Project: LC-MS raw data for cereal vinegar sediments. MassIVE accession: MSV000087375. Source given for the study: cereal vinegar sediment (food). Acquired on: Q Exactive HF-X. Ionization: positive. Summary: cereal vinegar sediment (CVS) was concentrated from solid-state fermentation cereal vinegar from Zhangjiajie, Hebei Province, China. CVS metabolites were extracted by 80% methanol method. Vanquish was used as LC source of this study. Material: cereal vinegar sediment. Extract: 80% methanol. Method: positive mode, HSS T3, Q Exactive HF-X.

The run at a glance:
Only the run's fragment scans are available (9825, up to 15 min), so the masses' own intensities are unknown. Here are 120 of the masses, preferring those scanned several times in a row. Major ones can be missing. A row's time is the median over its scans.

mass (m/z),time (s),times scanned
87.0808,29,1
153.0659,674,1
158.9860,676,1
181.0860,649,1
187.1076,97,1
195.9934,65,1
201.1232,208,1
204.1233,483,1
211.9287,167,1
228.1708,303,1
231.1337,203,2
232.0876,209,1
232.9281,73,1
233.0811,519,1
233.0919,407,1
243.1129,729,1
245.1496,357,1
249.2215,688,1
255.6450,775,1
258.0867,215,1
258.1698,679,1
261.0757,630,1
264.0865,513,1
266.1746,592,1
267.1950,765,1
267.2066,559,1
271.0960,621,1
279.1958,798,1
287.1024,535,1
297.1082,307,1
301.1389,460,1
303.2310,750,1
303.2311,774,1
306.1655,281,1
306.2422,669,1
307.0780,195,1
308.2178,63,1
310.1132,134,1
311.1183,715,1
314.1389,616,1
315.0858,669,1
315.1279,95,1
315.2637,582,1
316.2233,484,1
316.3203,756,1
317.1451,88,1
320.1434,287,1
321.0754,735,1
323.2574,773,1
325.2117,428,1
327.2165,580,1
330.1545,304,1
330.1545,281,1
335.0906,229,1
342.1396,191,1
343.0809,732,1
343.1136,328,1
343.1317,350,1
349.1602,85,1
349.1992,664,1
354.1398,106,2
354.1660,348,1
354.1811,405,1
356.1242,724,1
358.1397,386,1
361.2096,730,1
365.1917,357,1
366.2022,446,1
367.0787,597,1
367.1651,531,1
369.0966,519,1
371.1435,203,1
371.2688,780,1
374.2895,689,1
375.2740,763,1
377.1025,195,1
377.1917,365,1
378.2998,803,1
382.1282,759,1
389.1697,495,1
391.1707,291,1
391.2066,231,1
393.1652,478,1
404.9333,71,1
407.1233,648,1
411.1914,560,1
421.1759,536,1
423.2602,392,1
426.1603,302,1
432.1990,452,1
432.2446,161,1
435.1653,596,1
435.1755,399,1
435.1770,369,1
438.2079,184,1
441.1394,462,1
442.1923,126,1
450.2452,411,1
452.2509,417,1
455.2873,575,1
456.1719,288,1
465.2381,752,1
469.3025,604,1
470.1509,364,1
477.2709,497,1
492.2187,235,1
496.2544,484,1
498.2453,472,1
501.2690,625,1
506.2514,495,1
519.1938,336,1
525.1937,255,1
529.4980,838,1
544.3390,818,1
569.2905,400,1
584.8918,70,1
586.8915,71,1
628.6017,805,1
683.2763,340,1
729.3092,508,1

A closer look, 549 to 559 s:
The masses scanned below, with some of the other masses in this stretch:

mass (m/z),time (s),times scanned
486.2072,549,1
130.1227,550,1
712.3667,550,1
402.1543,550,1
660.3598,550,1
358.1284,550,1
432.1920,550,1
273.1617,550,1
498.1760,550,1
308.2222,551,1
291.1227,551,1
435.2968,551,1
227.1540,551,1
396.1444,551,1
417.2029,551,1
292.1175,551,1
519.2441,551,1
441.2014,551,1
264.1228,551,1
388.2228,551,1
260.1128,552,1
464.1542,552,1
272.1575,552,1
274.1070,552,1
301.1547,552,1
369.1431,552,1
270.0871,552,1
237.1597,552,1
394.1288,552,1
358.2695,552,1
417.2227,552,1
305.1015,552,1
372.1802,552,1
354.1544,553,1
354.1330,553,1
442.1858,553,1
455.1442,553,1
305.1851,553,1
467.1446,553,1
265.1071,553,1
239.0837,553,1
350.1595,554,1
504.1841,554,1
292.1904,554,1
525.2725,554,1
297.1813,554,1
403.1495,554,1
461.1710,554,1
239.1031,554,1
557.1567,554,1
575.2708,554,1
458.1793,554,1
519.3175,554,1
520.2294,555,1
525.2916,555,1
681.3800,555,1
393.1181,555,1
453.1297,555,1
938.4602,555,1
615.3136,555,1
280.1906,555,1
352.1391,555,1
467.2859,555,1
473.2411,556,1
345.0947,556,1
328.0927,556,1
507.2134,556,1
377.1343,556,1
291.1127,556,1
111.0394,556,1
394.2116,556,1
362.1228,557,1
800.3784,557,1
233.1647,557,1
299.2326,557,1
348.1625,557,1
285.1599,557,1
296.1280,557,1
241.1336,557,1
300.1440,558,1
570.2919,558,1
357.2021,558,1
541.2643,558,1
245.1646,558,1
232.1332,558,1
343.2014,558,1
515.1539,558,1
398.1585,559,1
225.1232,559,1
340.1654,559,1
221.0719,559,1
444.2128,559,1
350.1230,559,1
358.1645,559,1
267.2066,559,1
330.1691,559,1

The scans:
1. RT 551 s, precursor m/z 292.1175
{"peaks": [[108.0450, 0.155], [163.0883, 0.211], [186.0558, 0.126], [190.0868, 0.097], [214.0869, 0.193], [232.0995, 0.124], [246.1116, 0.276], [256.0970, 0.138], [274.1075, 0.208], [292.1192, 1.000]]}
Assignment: Best ion formula, uncertain: C15H18NO5+.
Peaks:
  292.1192 = C15H18NO5+ (precursor)
  274.1075 = C15H16NO4+ (H2O lost)
  256.0970 = C15H14NO3+ (2 H2O lost)
  214.0869 = C13H12NO2+ (C2H6O3 lost)
  190.0868 = C11H12NO2+ (C4H6O3 lost)
  186.0558 = C11H8NO2+ (C4H10O3 lost)
  108.0450 = C6H6NO+ (C9H12O4 lost)

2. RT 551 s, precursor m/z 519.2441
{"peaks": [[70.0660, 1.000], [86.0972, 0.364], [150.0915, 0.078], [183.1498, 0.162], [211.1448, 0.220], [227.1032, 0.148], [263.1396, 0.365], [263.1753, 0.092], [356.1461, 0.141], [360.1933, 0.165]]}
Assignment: C25H35N4O8+; most likely C25H34N4O8 as [M+H]+. No structure assigned.
Peaks:
  360.1933 = C19H26N3O4+ (C6H9NO4 lost)
  356.1461 = C15H22N3O7+ (C10H13NO lost)
  263.1396 = C14H19N2O3+
  227.1032 = C10H15N2O4+
  211.1448 = C11H19N2O2+
  183.1498 = C10H19N2O+
  150.0915 = C9H12NO+
  86.0972 = C5H12N+
  70.0660 = C4H8N+

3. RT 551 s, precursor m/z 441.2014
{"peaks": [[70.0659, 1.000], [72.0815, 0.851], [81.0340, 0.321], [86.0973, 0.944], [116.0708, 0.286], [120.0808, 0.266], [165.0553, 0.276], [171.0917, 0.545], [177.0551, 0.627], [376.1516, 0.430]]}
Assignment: Fragments with one fitting formula: 120.0808 C8H10N+, 116.0708 C5H10NO2+, 86.0973 C5H12N+, 81.0340 C5H5O+, 72.0815 C4H10N+, 70.0659 C4H8N+. No confident formula. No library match.

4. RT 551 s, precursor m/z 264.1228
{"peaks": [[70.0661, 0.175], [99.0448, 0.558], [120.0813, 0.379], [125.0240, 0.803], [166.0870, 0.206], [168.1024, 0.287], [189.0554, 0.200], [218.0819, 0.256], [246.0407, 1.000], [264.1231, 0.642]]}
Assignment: Composition C14H18NO4+; not identified further. Class: Carboxylic acids and derivatives.
Peaks:
  264.1231 = C14H18NO4+ (precursor)
  218.0819 = C12H12NO3+ (C2H6O lost)
  189.0554 = C11H9O3+ (C3H9NO lost)
  168.1024 = C9H14NO2+ (C5H4O2 lost)
  166.0870 = C9H12NO2+ (C5H6O2 lost)
  125.0240 = C6H5O3+ (C8H13NO lost)
  120.0813 = C8H10N+ (C6H8O4 lost)
  99.0448 = C5H7O2+ (C9H11NO2 lost)
  70.0661 = C4H8N+ (C10H10O4 lost)

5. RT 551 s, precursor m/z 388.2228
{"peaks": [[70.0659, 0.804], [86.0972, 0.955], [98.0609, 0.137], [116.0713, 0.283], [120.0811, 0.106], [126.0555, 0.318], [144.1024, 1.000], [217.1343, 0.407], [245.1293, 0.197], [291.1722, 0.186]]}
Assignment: C21H30N3O4+; most likely C21H29N3O4 as [M+H]+. No structure assigned.
Peaks:
  291.1722 = C16H23N2O3+ (C5H7NO lost)
  245.1293 = C14H17N2O2+ (C7H13NO2 lost)
  217.1343 = C13H17N2O+ (C8H13NO3 lost)
  144.1024 = C7H14NO2+
  126.0555 = C6H8NO2+
  120.0811 = C8H10N+
  116.0713 = C5H10NO2+
  98.0609 = C5H8NO+
  86.0972 = C5H12N+
  70.0659 = C4H8N+

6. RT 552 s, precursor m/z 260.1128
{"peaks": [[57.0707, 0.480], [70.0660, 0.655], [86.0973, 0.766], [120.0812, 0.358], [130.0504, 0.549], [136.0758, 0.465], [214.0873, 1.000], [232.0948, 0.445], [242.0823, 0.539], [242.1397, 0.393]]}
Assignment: C11H18NO6+; most likely C11H17NO6 as [M+H]+. No structure assigned.
Peaks:
  136.0758 = C8H10NO+ (C3H8O5 lost)
  130.0504 = C5H8NO3+ (C6H10O3 lost)
  120.0812 = C8H10N+ (C3H8O6 lost)
  86.0973 = C5H12N+ (C6H6O6 lost)
  70.0660 = C4H8N+ (C7H10O6 lost)
  57.0707 = C4H9+

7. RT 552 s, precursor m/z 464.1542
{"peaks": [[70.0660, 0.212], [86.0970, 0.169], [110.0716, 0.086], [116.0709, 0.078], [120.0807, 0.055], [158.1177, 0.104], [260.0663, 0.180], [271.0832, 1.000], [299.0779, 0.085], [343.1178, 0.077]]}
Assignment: Fragments with one fitting formula: 120.0807 C8H10N+, 116.0709 C5H10NO2+, 110.0716 C5H8N3+, 86.0970 C5H12N+, 70.0660 C4H8N+. Ranked ion formulas (unconfirmed): C21H23N5NaO6+, score 0.39; C16H27N5O9P+, score 0.27. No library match.

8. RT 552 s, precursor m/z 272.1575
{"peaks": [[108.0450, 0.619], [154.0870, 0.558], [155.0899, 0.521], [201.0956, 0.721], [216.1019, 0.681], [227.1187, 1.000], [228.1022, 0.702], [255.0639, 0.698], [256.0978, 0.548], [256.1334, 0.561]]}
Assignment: No confident formula. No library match.

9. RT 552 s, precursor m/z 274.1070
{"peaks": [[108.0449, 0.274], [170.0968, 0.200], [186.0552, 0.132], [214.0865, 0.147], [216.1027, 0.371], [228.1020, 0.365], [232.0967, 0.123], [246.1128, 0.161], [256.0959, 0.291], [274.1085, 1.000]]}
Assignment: C15H16NO4+; most likely C15H15NO4 as [M+H]+. No structure assigned.
Peaks:
  274.1085 = C15H16NO4+ (precursor)
  246.1128 = C14H16NO3+ (CO lost)
  228.1020 = C14H14NO2+ (CH2O2 lost)
  216.1027 = C13H14NO2+ (C2H2O2 lost)
  214.0865 = C13H12NO2+ (C2H4O2 lost)
  186.0552 = C11H8NO2+ (C4H8O2 lost)
  170.0968 = C12H12N+ (C3H4O4 lost)
  108.0449 = C6H6NO+ (C9H10O3 lost)

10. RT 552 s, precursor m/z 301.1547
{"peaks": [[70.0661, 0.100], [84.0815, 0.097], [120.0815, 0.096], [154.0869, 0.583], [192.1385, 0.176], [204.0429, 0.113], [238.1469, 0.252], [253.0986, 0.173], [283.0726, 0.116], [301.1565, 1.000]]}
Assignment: Composition C17H21N2O3+; not identified further.
Peaks:
  301.1565 = C17H21N2O3+ (precursor)
  253.0986 = C15H13N2O2+
  238.1469 = C16H18N2+•
  192.1385 = C12H18NO+ (C5H3NO2 lost)
  154.0869 = C8H12NO2+ (C9H9NO lost)
  120.0815 = C8H10N+ (C9H11NO3 lost)
  84.0815 = C5H10N+
  70.0661 = C4H8N+

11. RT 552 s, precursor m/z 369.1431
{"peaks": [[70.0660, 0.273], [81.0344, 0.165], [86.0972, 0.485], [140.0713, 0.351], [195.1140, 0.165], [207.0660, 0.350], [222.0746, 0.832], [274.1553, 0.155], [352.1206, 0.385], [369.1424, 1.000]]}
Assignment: Fragments with one fitting formula: 140.0713 C7H10NO2+, 86.0972 C5H12N+, 81.0344 C5H5O+, 70.0660 C4H8N+. No confident formula. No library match.

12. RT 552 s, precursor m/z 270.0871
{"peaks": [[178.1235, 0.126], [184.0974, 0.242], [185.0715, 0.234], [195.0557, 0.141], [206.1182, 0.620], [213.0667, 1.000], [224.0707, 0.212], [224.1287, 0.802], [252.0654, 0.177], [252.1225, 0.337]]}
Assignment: Neutral losses: C2H5NO2 to 195.0557. No confident formula. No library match.

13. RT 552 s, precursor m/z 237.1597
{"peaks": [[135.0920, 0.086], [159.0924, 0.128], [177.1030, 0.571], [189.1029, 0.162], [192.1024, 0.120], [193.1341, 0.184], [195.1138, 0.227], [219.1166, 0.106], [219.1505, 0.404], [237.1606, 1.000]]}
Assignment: Composition C13H21N2O2+; not identified further.
Peaks:
  237.1606 = C13H21N2O2+ (precursor)
  219.1505 = C13H19N2O+ (H2O lost)
  195.1138 = C10H15N2O2+ (C3H6 lost)
  193.1341 = C11H17N2O+ (C2H4O lost)
  192.1024 = C11H14NO2+ (C2H7N lost)
  189.1029 = C11H13N2O+
  177.1030 = C10H13N2O+ (C3H8O lost)
  159.0924 = C10H11N2+
  135.0920 = C8H11N2+ (C5H10O2 lost)

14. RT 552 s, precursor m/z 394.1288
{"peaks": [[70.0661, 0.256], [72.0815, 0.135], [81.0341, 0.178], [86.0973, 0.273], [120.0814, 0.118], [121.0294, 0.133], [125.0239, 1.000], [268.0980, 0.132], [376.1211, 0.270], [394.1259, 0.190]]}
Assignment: Best ion formula, uncertain: C22H20NO6+.
Ranked candidates for C22H16O6 [M+NH4]+:
  Cc1c(OCc2ccc(C(=O)O)o2)ccc2c(-c3ccccc3)cc(=O)oc12: 19%
  other: 81%
Peaks:
  394.1259 = C22H20NO6+ (precursor)
  376.1211 = C22H18NO5+ (H2O lost)
  268.0980 = C16H14NO3+ (C6H6O3 lost)
  125.0239 = C6H5O3+
  121.0294 = C7H5O2+
  120.0814 = C8H10N+
  81.0341 = C5H5O+
  72.0815 = C4H10N+
  70.0661 = C4H8N+

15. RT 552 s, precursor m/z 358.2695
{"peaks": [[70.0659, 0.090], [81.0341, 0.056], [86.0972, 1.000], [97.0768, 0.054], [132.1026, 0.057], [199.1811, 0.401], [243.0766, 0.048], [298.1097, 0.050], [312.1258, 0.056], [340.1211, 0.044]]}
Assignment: C18H36N3O4+; most likely C18H35N3O4 as [M+H]+. No structure assigned.
Ranked candidates for C18H35N3O4 [M+H]+:
  Leu-leu-leu, CC(C)CC(N)C(=O)NC(CC(C)C)C(=O)NC(CC(C)C)C(=O)O: 15%
  Ile-Ile-Ile, CCC(C)C(N)C(=O)NC(C(=O)NC(C(=O)O)C(C)CC)C(C)CC: 4%
  other: 81%
Peaks:
  199.1811 = C11H23N2O+ (C7H13NO3 lost)
  132.1026 = C6H14NO2+
  97.0768 = C5H9N2+
  86.0972 = C5H12N+
  81.0341 = C5H5O+
  70.0659 = C4H8N+

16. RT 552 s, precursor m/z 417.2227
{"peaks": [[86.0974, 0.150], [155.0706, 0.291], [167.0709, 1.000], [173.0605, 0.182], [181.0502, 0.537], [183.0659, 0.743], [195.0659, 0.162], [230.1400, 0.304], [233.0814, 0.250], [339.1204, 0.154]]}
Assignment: Best ion formula, uncertain: C19H33N2O8+.
Peaks:
  230.1400 = C11H20NO4+ (C8H13NO4 lost)
  195.0659 = C10H11O4+
  183.0659 = C9H11O4+
  181.0502 = C9H9O4+
  173.0605 = C11H9O2+
  167.0709 = C9H11O3+
  155.0706 = C8H11O3+
  86.0974 = C5H12N+

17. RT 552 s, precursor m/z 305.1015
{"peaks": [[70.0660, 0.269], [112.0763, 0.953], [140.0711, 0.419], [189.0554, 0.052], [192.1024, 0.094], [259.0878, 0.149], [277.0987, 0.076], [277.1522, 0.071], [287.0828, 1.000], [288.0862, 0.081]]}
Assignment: Fragments with one fitting formula: 140.0711 C7H10NO2+, 112.0763 C6H10NO+, 70.0660 C4H8N+. No confident formula. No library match.

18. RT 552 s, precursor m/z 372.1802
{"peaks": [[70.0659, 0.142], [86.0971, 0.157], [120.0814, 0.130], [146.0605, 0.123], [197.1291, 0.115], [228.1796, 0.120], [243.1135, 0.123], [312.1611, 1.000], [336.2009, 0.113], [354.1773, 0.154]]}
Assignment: Neutral losses: C2H4O2 to 312.1611. Fragments with one fitting formula: 120.0814 C8H10N+, 86.0971 C5H12N+, 70.0659 C4H8N+. No confident formula. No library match.

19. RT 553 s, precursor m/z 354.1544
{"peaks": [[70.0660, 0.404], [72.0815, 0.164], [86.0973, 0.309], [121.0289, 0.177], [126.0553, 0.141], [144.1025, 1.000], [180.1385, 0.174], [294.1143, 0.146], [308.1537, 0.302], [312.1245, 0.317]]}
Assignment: Best ion formula, uncertain: C17H24NO7+.
Peaks:
  180.1385 = C11H18NO+ (C6H6O6 lost)
  144.1025 = C7H14NO2+
  126.0553 = C6H8NO2+
  121.0289 = C7H5O2+
  86.0973 = C5H12N+
  72.0815 = C4H10N+
  70.0660 = C4H8N+

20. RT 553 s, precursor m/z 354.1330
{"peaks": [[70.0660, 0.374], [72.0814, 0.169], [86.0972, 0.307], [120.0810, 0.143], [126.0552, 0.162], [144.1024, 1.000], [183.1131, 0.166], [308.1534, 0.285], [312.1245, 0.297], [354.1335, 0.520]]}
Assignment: Neutral losses: C2H2O to 312.1245. Fragments with one fitting formula: 144.1024 C7H14NO2+, 126.0552 C6H8NO2+, 120.0810 C8H10N+, 86.0972 C5H12N+, 72.0814 C4H10N+, 70.0660 C4H8N+. Ranked ion formulas (unconfirmed): C12H24N3O7S+, score 0.09. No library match.

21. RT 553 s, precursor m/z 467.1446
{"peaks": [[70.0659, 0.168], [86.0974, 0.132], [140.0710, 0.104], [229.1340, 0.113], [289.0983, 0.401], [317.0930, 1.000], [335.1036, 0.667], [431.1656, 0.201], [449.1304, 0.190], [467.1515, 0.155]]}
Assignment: Formula only (level 4): ion C24H23N2O8+; adduct uncertain.
Peaks:
  467.1515 = C24H23N2O8+ (precursor)
  335.1036 = C19H15N2O4+ (C5H8O4 lost)
  317.0930 = C19H13N2O3+ (C5H10O5 lost)
  289.0983 = C18H13N2O2+ (C6H10O6 lost)
  229.1340 = C14H17N2O+
  140.0710 = C7H10NO2+
  86.0974 = C5H12N+
  70.0659 = C4H8N+

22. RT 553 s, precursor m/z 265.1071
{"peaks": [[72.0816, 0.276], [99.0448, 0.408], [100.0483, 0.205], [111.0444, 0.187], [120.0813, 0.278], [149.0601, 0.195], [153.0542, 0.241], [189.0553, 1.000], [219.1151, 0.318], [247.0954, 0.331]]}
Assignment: Fragments with one fitting formula: 120.0813 C8H10N+, 111.0444 C6H7O2+, 99.0448 C5H7O2+, 72.0816 C4H10N+. No confident formula. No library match.

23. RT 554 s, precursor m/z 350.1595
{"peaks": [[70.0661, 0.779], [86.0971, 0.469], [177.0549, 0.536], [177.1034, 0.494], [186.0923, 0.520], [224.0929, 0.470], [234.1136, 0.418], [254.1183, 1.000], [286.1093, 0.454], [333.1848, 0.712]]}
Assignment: Best ion formula, uncertain: C18H24NO6+.
Ranked candidates for C18H23NO6 [M+H]+:
  CCOC(=O)C1C(=O)CC(C)(O)C(C(=O)OCC)C1c1cccnc1: 5%
  Riddelliine, C=C1CC(=CC)C(=O)OC2CCN3CC=C(COC(=O)C1(O)CO)C23: 5%
  other: 90%
Peaks:
  286.1093 = C16H16NO4+
  254.1183 = C16H16NO2+
  234.1136 = C13H16NO3+ (C5H8O3 lost)
  224.0929 = C11H14NO4+ (C7H10O2 lost)
  186.0923 = C12H12NO+ (C6H12O5 lost)
  177.0549 = C10H9O3+ (C8H15NO3 lost)
  86.0971 = C5H12N+
  70.0661 = C4H8N+

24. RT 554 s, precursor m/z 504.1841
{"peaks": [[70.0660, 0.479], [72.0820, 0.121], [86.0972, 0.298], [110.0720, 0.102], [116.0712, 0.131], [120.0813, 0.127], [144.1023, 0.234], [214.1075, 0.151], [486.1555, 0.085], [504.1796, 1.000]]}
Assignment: Fragments with one fitting formula: 144.1023 C7H14NO2+, 120.0813 C8H10N+, 116.0712 C5H10NO2+, 110.0720 C5H8N3+, 86.0972 C5H12N+, 70.0660 C4H8N+. Ranked ion formulas (unconfirmed): C21H26N7O8+, score 0.08. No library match.

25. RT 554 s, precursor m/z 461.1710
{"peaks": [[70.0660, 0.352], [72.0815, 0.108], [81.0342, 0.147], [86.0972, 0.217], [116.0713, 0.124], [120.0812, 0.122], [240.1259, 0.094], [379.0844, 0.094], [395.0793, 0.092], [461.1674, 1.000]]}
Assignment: Fragments with one fitting formula: 120.0812 C8H10N+, 116.0713 C5H10NO2+, 86.0972 C5H12N+, 81.0342 C5H5O+, 72.0815 C4H10N+, 70.0660 C4H8N+. No confident formula. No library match.

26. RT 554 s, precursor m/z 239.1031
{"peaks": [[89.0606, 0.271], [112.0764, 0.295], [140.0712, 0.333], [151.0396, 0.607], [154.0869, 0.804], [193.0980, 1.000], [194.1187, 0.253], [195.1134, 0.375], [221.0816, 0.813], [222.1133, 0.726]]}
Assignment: Best ion formula, uncertain: C11H15N2O4+.
Peaks:
  195.1134 = C10H15N2O2+ (CO2 lost)
  193.0980 = C10H13N2O2+ (CH2O2 lost)
  154.0869 = C8H12NO2+ (C3H3NO2 lost)
  151.0396 = C8H7O3+ (C3H8N2O lost)
  140.0712 = C7H10NO2+ (C4H5NO2 lost)
  112.0764 = C6H10NO+ (C5H5NO3 lost)
  89.0606 = C4H9O2+ (C7H6N2O2 lost)

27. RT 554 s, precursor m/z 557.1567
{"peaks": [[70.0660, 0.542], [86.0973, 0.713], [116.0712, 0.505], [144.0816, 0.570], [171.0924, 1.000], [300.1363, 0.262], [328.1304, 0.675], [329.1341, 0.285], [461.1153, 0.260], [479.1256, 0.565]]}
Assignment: Fragments with one fitting formula: 171.0924 C11H11N2+, 144.0816 C10H10N+, 116.0712 C5H10NO2+, 86.0973 C5H12N+, 70.0660 C4H8N+. No confident formula. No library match.

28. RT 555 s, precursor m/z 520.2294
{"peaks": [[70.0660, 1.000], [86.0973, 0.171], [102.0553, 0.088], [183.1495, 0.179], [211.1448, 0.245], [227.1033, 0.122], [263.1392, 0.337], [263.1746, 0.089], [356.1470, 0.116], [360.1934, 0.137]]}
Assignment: Fragments with one fitting formula: 102.0553 C4H8NO2+, 86.0973 C5H12N+, 70.0660 C4H8N+. Ranked ion formulas (unconfirmed): C26H38N3O4S2+, score 0.26; C25H34N3O9+, score 0.21. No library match.

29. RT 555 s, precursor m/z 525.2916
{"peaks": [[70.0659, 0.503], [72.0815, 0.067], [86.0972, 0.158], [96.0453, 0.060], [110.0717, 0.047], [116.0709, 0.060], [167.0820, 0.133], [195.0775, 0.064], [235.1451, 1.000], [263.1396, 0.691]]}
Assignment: Best ion formula, uncertain: C25H41N4O8+. Another ion of the same compound would help confirm this.
Peaks:
  263.1396 = C14H19N2O3+
  235.1451 = C13H19N2O2+
  195.0775 = C9H11N2O3+
  167.0820 = C8H11N2O2+
  116.0709 = C5H10NO2+
  110.0717 = C5H8N3+
  96.0453 = C5H6NO+
  86.0972 = C5H12N+
  72.0815 = C4H10N+
  70.0659 = C4H8N+

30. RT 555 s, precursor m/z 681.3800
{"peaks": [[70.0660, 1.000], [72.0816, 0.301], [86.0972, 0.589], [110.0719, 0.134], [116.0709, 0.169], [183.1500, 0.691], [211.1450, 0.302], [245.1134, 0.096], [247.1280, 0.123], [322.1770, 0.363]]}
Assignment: Fragments with one fitting formula: 116.0709 C5H10NO2+, 110.0719 C5H8N3+, 86.0972 C5H12N+, 72.0816 C4H10N+, 70.0660 C4H8N+. No confident formula. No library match.

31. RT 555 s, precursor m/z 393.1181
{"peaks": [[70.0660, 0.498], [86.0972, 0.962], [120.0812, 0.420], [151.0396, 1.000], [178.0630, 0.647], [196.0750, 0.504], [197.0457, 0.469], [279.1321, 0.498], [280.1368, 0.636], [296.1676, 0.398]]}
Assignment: Fragments with one fitting formula: 120.0812 C8H10N+, 86.0972 C5H12N+, 70.0660 C4H8N+. No confident formula. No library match.

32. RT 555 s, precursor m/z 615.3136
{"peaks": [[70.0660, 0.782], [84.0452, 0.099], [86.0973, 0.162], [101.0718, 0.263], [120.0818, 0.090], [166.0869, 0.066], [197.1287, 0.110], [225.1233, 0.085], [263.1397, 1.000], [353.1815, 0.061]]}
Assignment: C30H43N6O8+; most likely C30H42N6O8 as [M+H]+. No structure assigned.
Peaks:
  263.1397 = C14H19N2O3+
  197.1287 = C10H17N2O2+
  166.0869 = C9H12NO2+
  120.0818 = C8H10N+
  101.0718 = C4H9N2O+
  86.0973 = C5H12N+
  84.0452 = C4H6NO+
  70.0660 = C4H8N+

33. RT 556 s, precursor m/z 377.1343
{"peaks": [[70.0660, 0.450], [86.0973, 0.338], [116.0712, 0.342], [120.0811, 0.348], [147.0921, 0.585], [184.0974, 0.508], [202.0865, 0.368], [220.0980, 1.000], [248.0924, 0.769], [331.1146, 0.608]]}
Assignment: Best ion formula, uncertain: C18H21N2O7+.
Peaks:
  248.0924 = C13H14NO4+ (C5H7NO3 lost)
  220.0980 = C12H14NO3+ (C6H7NO4 lost)
  202.0865 = C12H12NO2+ (C6H9NO5 lost)
  184.0974 = C9H14NO3+ (C9H7NO4 lost)
  147.0921 = C9H11N2+
  120.0811 = C8H10N+
  116.0712 = C5H10NO2+
  86.0973 = C5H12N+
  70.0660 = C4H8N+

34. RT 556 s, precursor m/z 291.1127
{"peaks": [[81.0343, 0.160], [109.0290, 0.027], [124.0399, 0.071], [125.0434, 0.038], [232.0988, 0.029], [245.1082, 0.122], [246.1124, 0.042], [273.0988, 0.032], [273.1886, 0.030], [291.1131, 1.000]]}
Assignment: C18H15N2O2+; most likely C18H14N2O2 as [M+H]+. No structure assigned.
Peaks:
  291.1131 = C18H15N2O2+ (precursor)
  245.1082 = C17H13N2+ (CH2O2 lost)
  124.0399 = C6H6NO2+ (C12H9N lost)
  109.0290 = C6H5O2+ (C12H10N2 lost)
  81.0343 = C5H5O+

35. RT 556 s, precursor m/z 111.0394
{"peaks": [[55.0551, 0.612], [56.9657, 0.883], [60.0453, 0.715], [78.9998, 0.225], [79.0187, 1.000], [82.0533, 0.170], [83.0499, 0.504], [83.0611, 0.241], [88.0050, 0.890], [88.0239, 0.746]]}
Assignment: Fragments with one fitting formula: 60.0453 C2H6NO+. No confident formula. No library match.

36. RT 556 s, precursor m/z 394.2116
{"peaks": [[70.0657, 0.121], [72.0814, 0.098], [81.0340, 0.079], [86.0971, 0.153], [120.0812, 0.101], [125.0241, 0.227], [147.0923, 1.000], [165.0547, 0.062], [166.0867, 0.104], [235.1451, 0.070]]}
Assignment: Fragments with one fitting formula: 147.0923 C9H11N2+, 125.0241 C6H5O3+, 120.0812 C8H10N+, 86.0971 C5H12N+, 81.0340 C5H5O+, 72.0814 C4H10N+, 70.0657 C4H8N+. Ranked ion formulas (unconfirmed): C23H28N3O3+, score 0.13. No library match.

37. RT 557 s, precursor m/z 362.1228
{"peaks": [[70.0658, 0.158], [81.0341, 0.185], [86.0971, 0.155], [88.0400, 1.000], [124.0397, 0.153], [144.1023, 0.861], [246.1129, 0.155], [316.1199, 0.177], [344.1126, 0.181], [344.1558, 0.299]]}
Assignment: Best formula C18H19NO7 as [M+H]+; not identified further.
Peaks:
  316.1199 = C17H18NO5+ (CH2O2 lost)
  246.1129 = C14H16NO3+ (C4H4O4 lost)
  144.1023 = C7H14NO2+
  124.0397 = C6H6NO2+
  88.0400 = C3H6NO2+
  86.0971 = C5H12N+
  81.0341 = C5H5O+
  70.0658 = C4H8N+

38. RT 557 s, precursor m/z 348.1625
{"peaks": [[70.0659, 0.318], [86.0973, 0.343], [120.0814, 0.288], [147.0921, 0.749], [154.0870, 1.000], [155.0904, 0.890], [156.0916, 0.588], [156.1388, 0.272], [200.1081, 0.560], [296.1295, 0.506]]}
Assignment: Fragments with one fitting formula: 156.1388 C9H18NO+, 154.0870 C8H12NO2+, 147.0921 C9H11N2+, 120.0814 C8H10N+, 86.0973 C5H12N+, 70.0659 C4H8N+. No confident formula. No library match.

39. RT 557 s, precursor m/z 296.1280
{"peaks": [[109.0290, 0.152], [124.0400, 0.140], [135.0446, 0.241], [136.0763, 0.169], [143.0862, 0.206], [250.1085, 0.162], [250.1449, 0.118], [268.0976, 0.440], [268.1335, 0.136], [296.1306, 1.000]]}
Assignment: Best ion formula, uncertain: C18H18NO3+.
Peaks:
  296.1306 = C18H18NO3+ (precursor)
  268.1335 = C17H18NO2+ (CO lost)
  268.0976 = C16H14NO3+ (C2H4 lost)
  143.0862 = C11H11+ (C7H7NO3 lost)
  136.0763 = C8H10NO+ (C10H8O2 lost)
  135.0446 = C8H7O2+ (C10H11NO lost)
  124.0400 = C6H6NO2+ (C12H12O lost)
  109.0290 = C6H5O2+ (C12H13NO lost)

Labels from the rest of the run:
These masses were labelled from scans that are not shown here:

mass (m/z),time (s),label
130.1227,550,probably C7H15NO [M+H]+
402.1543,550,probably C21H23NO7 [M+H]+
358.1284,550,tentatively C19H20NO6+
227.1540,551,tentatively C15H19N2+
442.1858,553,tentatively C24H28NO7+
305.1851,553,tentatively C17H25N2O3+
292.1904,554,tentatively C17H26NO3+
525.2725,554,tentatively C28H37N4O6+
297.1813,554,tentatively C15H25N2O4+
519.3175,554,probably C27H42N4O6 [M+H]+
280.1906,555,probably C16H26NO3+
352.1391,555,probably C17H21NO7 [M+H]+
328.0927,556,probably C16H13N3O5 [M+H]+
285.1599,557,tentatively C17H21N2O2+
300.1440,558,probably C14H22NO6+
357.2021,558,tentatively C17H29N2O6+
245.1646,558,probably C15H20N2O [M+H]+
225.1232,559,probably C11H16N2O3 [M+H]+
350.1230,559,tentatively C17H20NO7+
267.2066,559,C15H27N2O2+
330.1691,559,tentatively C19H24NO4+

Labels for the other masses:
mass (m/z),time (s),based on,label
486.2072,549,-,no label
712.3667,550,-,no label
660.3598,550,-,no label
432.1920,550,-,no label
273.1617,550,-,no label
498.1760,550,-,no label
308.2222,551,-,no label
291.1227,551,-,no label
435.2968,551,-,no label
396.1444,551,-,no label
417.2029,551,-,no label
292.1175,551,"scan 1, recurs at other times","tentatively C15H18NO5+ (perhaps background, or a peak's tail)"
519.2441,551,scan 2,probably C25H34N4O8 [M+H]+
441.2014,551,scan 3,no label
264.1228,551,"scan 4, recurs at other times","C14H18NO4+ (perhaps background, or a peak's tail)"
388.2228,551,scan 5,probably C21H29N3O4 [M+H]+
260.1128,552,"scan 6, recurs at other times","probably C11H17NO6 [M+H]+ (perhaps background, or a peak's tail)"
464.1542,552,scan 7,no label
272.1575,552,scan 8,no label
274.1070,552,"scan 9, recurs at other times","probably C15H15NO4 [M+H]+ (perhaps background, or a peak's tail)"
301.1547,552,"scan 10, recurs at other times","C17H21N2O3+ (perhaps background, or a peak's tail)"
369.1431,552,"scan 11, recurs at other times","no label (perhaps background, or a peak's tail)"
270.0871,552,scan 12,no label
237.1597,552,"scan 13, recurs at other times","C13H21N2O2+ (perhaps background, or a peak's tail)"
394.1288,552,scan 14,tentatively C22H20NO6+
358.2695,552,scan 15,probably C18H35N3O4 [M+H]+
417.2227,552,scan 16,tentatively C19H33N2O8+
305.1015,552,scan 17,no label
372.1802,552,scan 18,no label
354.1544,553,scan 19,tentatively C17H24NO7+
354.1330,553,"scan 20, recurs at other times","no label (perhaps background, or a peak's tail)"
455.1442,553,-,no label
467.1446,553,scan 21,C24H23N2O8+
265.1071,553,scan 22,no label
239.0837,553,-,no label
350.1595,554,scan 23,tentatively C18H24NO6+
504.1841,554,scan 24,no label
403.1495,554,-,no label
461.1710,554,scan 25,no label
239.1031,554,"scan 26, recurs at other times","tentatively C11H15N2O4+ (perhaps background, or a peak's tail)"
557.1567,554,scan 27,no label
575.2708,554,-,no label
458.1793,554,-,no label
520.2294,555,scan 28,no label
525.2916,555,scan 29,tentatively C25H41N4O8+
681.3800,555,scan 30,no label
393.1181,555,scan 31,no label
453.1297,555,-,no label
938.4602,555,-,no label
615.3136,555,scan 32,probably C30H42N6O8 [M+H]+
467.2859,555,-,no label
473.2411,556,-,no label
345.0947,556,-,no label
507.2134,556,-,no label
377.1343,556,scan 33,tentatively C18H21N2O7+
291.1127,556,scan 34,probably C18H14N2O2 [M+H]+
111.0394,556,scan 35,no label
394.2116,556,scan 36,no label
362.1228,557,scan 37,probably C18H19NO7 [M+H]+
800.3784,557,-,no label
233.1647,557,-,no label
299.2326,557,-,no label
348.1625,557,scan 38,no label
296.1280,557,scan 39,tentatively C18H18NO3+
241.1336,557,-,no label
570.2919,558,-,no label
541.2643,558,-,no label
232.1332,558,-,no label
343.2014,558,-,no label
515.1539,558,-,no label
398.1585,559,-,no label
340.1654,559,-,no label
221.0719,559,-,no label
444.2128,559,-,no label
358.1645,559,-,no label